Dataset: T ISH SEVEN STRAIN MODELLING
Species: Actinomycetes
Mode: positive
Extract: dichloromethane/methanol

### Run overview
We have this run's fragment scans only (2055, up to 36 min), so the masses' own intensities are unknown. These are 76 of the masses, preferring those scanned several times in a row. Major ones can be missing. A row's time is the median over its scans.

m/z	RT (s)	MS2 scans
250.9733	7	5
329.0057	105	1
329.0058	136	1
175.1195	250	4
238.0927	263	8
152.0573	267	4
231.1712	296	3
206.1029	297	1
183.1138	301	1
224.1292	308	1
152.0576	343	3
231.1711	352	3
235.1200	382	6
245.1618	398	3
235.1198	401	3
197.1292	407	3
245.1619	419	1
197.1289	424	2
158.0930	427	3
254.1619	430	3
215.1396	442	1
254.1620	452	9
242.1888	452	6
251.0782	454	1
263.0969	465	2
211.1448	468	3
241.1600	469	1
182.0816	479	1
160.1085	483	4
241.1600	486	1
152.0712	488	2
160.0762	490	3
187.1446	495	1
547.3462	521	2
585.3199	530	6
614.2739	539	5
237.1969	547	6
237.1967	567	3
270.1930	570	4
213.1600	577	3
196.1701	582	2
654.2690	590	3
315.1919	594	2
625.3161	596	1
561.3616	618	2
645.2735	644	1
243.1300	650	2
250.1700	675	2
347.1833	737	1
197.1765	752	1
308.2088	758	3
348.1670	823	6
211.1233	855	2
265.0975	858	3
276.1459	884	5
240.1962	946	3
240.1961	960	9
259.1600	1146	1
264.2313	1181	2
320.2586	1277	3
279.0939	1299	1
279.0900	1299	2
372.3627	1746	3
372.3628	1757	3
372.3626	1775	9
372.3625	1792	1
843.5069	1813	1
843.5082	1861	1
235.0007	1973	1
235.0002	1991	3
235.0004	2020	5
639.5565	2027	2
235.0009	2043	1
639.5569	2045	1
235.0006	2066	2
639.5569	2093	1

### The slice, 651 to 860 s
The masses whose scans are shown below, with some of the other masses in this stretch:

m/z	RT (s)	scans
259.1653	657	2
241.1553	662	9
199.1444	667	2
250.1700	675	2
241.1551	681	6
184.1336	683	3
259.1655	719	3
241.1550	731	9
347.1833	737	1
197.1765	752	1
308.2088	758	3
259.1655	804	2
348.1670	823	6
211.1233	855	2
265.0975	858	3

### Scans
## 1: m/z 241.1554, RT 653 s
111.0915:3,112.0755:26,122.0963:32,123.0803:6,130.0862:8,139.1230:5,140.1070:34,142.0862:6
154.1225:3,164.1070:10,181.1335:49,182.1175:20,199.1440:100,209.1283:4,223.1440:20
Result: Composition C12H21N2O3+; not identified further.
Peak formulas, by exact mass: 112.0755: C6H10NO+; 122.0963: C8H12N+; 123.0803: C8H11O+; 130.0862: C6H12NO2+; 139.1230: C8H15N2+; 142.0862: C7H12NO2+ loss of C5H9NO; 164.1070: C10H14NO+ loss of C2H7NO2; 199.1440: C10H19N2O2+ loss of C2H2O; 223.1440: C12H19N2O2+ loss of H2O

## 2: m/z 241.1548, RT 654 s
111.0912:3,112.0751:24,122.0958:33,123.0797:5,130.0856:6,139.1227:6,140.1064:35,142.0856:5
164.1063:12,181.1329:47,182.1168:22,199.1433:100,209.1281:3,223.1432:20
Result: Composition C12H21N2O3+; not identified further.
Peak formulas, by exact mass: 112.0751: C6H10NO+; 122.0958: C8H12N+; 123.0797: C8H11O+; 130.0856: C6H12NO2+; 139.1227: C8H15N2+; 142.0856: C7H12NO2+ loss of C5H9NO; 164.1063: C10H14NO+ loss of C2H7NO2; 199.1433: C10H19N2O2+ loss of C2H2O; 223.1432: C12H19N2O2+ loss of H2O

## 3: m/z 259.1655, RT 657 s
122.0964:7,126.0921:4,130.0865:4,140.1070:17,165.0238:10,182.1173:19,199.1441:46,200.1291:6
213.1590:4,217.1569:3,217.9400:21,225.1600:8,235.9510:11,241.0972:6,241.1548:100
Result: Ion C12H23N2O4+, likely [M+H]+ of C12H22N2O4; structure open.
Peak formulas, by exact mass: 122.0964: C8H12N+; 130.0865: C6H12NO2+; 199.1441: C10H19N2O2+ loss of C2H4O2; 200.1291: C10H18NO3+ loss of C2H5NO; 241.1548: C12H21N2O3+ loss of H2O

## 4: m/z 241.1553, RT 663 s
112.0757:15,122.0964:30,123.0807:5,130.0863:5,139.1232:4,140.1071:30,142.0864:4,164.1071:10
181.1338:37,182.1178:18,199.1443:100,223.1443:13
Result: Ion C12H21N2O3+, likely [M+H]+ of C12H20N2O3; structure open.
Peak formulas, by exact mass: 112.0757: C6H10NO+; 122.0964: C8H12N+; 123.0807: C8H11O+; 130.0863: C6H12NO2+; 139.1232: C8H15N2+; 164.1071: C10H14NO+ loss of C2H7NO2; 199.1443: C10H19N2O2+ loss of C2H2O; 223.1443: C12H19N2O2+ loss of H2O

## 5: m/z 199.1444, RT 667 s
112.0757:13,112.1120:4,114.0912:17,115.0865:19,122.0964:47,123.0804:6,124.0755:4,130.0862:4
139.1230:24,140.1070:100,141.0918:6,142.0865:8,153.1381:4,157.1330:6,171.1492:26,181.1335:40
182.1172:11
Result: Composition C10H19N2O2+; not identified further.
Peak formulas, by exact mass: 112.0757: C6H10NO+ loss of C4H9NO; 114.0912: C6H12NO+ loss of C4H7NO; 115.0865: C5H11N2O+ loss of C5H8O; 122.0964: C8H12N+ loss of C2H7NO2; 123.0804: C8H11O+ loss of C2H8N2O; 139.1230: C8H15N2+ loss of C2H4O2; 141.0918: C8H13O2+ loss of C2H6N2; 142.0865: C7H12NO2+ loss of C3H7N; 157.1330: C8H17N2O+ loss of C2H2O; 171.1492: C9H19N2O+ loss of CO

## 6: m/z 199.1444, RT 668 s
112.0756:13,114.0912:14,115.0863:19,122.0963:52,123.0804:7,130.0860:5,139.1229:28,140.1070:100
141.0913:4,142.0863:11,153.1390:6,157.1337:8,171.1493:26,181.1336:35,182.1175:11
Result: Composition C10H19N2O2+; not identified further.
Peak formulas, by exact mass: 112.0756: C6H10NO+ loss of C4H9NO; 114.0912: C6H12NO+ loss of C4H7NO; 115.0863: C5H11N2O+ loss of C5H8O; 122.0963: C8H12N+ loss of C2H7NO2; 123.0804: C8H11O+ loss of C2H8N2O; 130.0860: C6H12NO2+ loss of C4H7N; 139.1229: C8H15N2+ loss of C2H4O2; 141.0913: C8H13O2+ loss of C2H6N2; 142.0863: C7H12NO2+ loss of C3H7N; 153.1390: C9H17N2+ loss of CH2O2; 157.1337: C8H17N2O+ loss of C2H2O; 171.1493: C9H19N2O+ loss of CO

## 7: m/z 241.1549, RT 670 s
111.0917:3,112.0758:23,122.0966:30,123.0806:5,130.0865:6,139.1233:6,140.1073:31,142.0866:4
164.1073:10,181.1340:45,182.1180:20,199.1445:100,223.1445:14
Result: Ion C12H21N2O3+, likely [M+H]+ of C12H20N2O3; structure open.
Peak formulas, by exact mass: 112.0758: C6H10NO+; 122.0966: C8H12N+; 123.0806: C8H11O+; 130.0865: C6H12NO2+; 139.1233: C8H15N2+; 142.0866: C7H12NO2+ loss of C5H9NO; 164.1073: C10H14NO+ loss of C2H7NO2; 199.1445: C10H19N2O2+ loss of C2H2O; 223.1445: C12H19N2O2+ loss of H2O

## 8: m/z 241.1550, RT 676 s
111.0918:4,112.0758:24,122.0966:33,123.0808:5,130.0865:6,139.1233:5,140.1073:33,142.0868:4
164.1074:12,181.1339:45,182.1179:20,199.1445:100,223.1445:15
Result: Ion C12H21N2O3+, likely [M+H]+ of C12H20N2O3; structure open.
Peak formulas, by exact mass: 112.0758: C6H10NO+; 122.0966: C8H12N+; 123.0808: C8H11O+; 130.0865: C6H12NO2+; 139.1233: C8H15N2+; 142.0868: C7H12NO2+ loss of C5H9NO; 164.1074: C10H14NO+ loss of C2H7NO2; 199.1445: C10H19N2O2+ loss of C2H2O; 223.1445: C12H19N2O2+ loss of H2O

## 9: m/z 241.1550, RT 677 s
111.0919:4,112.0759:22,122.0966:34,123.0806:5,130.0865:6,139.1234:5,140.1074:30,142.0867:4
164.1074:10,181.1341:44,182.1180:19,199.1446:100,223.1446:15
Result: Ion C12H21N2O3+, likely [M+H]+ of C12H20N2O3; structure open.
Peak formulas, by exact mass: 112.0759: C6H10NO+; 122.0966: C8H12N+; 123.0806: C8H11O+; 130.0865: C6H12NO2+; 139.1234: C8H15N2+; 142.0867: C7H12NO2+ loss of C5H9NO; 164.1074: C10H14NO+ loss of C2H7NO2; 199.1446: C10H19N2O2+ loss of C2H2O; 223.1446: C12H19N2O2+ loss of H2O

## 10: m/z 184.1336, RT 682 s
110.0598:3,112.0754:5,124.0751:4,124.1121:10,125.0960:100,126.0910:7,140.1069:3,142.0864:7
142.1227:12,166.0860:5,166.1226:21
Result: Composition C10H18NO2+; not identified further.
Peak formulas, by exact mass: 112.0754: C6H10NO+ loss of C4H8O; 124.1121: C8H14N+ loss of C2H4O2; 125.0960: C8H13O+ loss of C2H5NO; 126.0910: C7H12NO+ loss of C3H6O; 142.0864: C7H12NO2+ loss of C3H6; 142.1227: C8H16NO+ loss of C2H2O; 166.1226: C10H16NO+ loss of H2O

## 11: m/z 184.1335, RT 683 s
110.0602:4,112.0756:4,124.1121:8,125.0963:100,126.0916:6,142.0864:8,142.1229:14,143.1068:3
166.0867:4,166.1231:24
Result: Composition C10H18NO2+; not identified further.
Peak formulas, by exact mass: 124.1121: C8H14N+ loss of C2H4O2; 125.0963: C8H13O+ loss of C2H5NO; 126.0916: C7H12NO+ loss of C3H6O; 142.0864: C7H12NO2+ loss of C3H6; 142.1229: C8H16NO+ loss of C2H2O; 166.1231: C10H16NO+ loss of H2O

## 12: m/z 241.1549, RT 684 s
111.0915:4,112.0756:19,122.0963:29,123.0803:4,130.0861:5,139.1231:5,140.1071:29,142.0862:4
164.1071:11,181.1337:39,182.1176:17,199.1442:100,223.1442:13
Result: Ion C12H21N2O3+, likely [M+H]+ of C12H20N2O3; structure open.
Peak formulas, by exact mass: 112.0756: C6H10NO+; 122.0963: C8H12N+; 123.0803: C8H11O+; 130.0861: C6H12NO2+; 139.1231: C8H15N2+; 142.0862: C7H12NO2+ loss of C5H9NO; 164.1071: C10H14NO+ loss of C2H7NO2; 199.1442: C10H19N2O2+ loss of C2H2O; 223.1442: C12H19N2O2+ loss of H2O

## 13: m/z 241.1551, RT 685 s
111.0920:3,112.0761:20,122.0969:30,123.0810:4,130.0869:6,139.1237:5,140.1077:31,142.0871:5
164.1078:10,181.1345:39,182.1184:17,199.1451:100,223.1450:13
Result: Ion C12H21N2O3+, likely [M+H]+ of C12H20N2O3; structure open.
Peak formulas, by exact mass: 112.0761: C6H10NO+; 122.0969: C8H12N+; 123.0810: C8H11O+; 130.0869: C6H12NO2+; 139.1237: C8H15N2+; 142.0871: C7H12NO2+ loss of C5H9NO; 164.1078: C10H14NO+ loss of C2H7NO2; 199.1451: C10H19N2O2+ loss of C2H2O; 223.1450: C12H19N2O2+ loss of H2O

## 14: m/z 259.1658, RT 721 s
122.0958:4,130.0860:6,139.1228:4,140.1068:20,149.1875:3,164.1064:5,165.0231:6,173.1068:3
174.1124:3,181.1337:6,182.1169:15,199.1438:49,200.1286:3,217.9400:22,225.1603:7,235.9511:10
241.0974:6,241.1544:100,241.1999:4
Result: Ion C12H23N2O4+, likely [M+H]+ of C12H22N2O4; structure open.
Peak formulas, by exact mass: 122.0958: C8H12N+; 130.0860: C6H12NO2+; 139.1228: C8H15N2+; 164.1064: C10H14NO+; 199.1438: C10H19N2O2+ loss of C2H4O2; 241.1544: C12H21N2O3+ loss of H2O

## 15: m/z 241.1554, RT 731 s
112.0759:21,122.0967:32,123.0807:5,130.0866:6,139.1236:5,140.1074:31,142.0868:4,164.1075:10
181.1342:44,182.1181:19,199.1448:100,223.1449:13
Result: Ion C12H21N2O3+, likely [M+H]+ of C12H20N2O3; structure open.
Peak formulas, by exact mass: 112.0759: C6H10NO+; 122.0967: C8H12N+; 123.0807: C8H11O+; 130.0866: C6H12NO2+; 139.1236: C8H15N2+; 142.0868: C7H12NO2+ loss of C5H9NO; 164.1075: C10H14NO+ loss of C2H7NO2; 199.1448: C10H19N2O2+ loss of C2H2O; 223.1449: C12H19N2O2+ loss of H2O

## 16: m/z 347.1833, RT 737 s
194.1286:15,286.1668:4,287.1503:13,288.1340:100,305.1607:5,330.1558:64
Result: Neutral losses: NH3 to 330.1558. Candidate ion formulas, none certain: C19H24N4NaO+, score 0.23.

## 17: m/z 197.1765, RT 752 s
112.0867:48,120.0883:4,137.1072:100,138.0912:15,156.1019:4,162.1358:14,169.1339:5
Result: By mass alone: 137.1072 C8H13N2+. Candidate ion formulas, none certain: C10H21N4+, score 0.08.

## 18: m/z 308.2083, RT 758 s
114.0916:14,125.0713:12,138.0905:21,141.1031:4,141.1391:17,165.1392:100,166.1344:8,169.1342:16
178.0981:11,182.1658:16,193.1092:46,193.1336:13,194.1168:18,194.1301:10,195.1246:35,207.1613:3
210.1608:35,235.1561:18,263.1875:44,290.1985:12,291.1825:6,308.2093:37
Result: Neutral losses: H2O to 290.1985, CH3NO to 263.1875. Candidate ion formulas, none certain: C15H26N5O2+, score 0.77. If right, neutral C15H25N5O2, [M+H]+. If C15H26N5O2+: assigned product ions: 291.1825 C15H23N4O2+, 290.1985 C15H24N5O+, 263.1875 C14H23N4O+, 195.1246 C9H15N4O+, 194.1168 C11H16NO2+, 193.1336 C11H17N2O+, 178.0981 C9H12N3O+, 169.1342 C9H17N2O+, 166.1344 C9H16N3+, 165.1392 C10H17N2+, 141.1391 C8H17N2+, 138.0905 C8H12NO+, 125.0713 C6H9N2O+, 114.0916 C6H12NO+.

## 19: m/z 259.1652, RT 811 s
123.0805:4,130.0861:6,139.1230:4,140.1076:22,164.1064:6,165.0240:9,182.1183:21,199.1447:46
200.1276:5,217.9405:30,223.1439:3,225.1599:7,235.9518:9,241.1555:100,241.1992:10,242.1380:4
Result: Ion C12H23N2O4+, likely [M+H]+ of C12H22N2O4; structure open.
Peak formulas, by exact mass: 130.0861: C6H12NO2+; 164.1064: C10H14NO+; 199.1447: C10H19N2O2+ loss of C2H4O2; 200.1276: C10H18NO3+ loss of C2H5NO; 241.1555: C12H21N2O3+ loss of H2O; 242.1380: C12H20NO4+ loss of NH3

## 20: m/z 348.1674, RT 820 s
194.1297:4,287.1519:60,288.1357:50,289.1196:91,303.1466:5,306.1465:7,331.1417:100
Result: Ion C16H22N5O4+, likely [M+H]+ of C16H21N5O4; structure open.
Peak formulas, by exact mass: 287.1519: C15H19N4O2+ loss of CH3NO2; 288.1357: C15H18N3O3+ loss of CH4N2O; 289.1196: C15H17N2O4+ loss of CH5N3; 303.1466: C15H19N4O3+ loss of CH3NO; 306.1465: C15H20N3O4+ loss of CH2N2; 331.1417: C16H19N4O4+ loss of NH3

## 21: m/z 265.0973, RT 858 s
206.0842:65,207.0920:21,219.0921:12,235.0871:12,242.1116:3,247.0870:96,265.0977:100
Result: [M+H]+ of C16H12N2O2, probably Perlolyrine, OCc1ccc(-c2nccc3c2[nH]c2ccccc23)o1.
Peak formulas, by exact mass: 207.0920: C14H11N2+ loss of C2H2O2; 219.0921: C15H11N2+ loss of CH2O2; 235.0871: C15H11N2O+ loss of CH2O; 247.0870: C16H11N2O+ loss of H2O; 265.0977: C16H13N2O2+ precursor
Chance of each structure for C16H12N2O2 [M+H]+: Perlolyrine, OCc1ccc(-c2nccc3c2[nH]c2ccccc23)o1, p=0.72; other, p=0.28

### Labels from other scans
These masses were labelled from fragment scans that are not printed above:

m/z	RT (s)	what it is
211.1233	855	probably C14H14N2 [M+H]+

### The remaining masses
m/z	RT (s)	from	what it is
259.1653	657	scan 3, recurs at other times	probably C12H22N2O4 [M+H]+ (perhaps background, or a peak's tail)
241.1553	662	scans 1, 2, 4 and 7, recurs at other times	probably C12H20N2O3 [M+H]+ (perhaps background, or a peak's tail)
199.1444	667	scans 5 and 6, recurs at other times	C10H19N2O2+ (perhaps background, or a peak's tail)
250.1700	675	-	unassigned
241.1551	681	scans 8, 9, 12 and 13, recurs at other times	probably C12H20N2O3 [M+H]+ (perhaps background, or a peak's tail)
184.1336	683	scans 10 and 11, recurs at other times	C10H18NO2+ (perhaps background, or a peak's tail)
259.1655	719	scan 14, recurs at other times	probably C12H22N2O4 [M+H]+ (perhaps background, or a peak's tail)
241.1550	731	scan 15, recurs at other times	probably C12H20N2O3 [M+H]+ (perhaps background, or a peak's tail)
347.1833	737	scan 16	unassigned
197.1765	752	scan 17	unassigned
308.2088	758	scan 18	unassigned
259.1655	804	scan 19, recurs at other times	probably C12H22N2O4 [M+H]+ (perhaps background, or a peak's tail)
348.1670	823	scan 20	probably C16H21N5O4 [M+H]+
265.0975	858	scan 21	likely Perlolyrine, C16H12N2O2 [M+H]+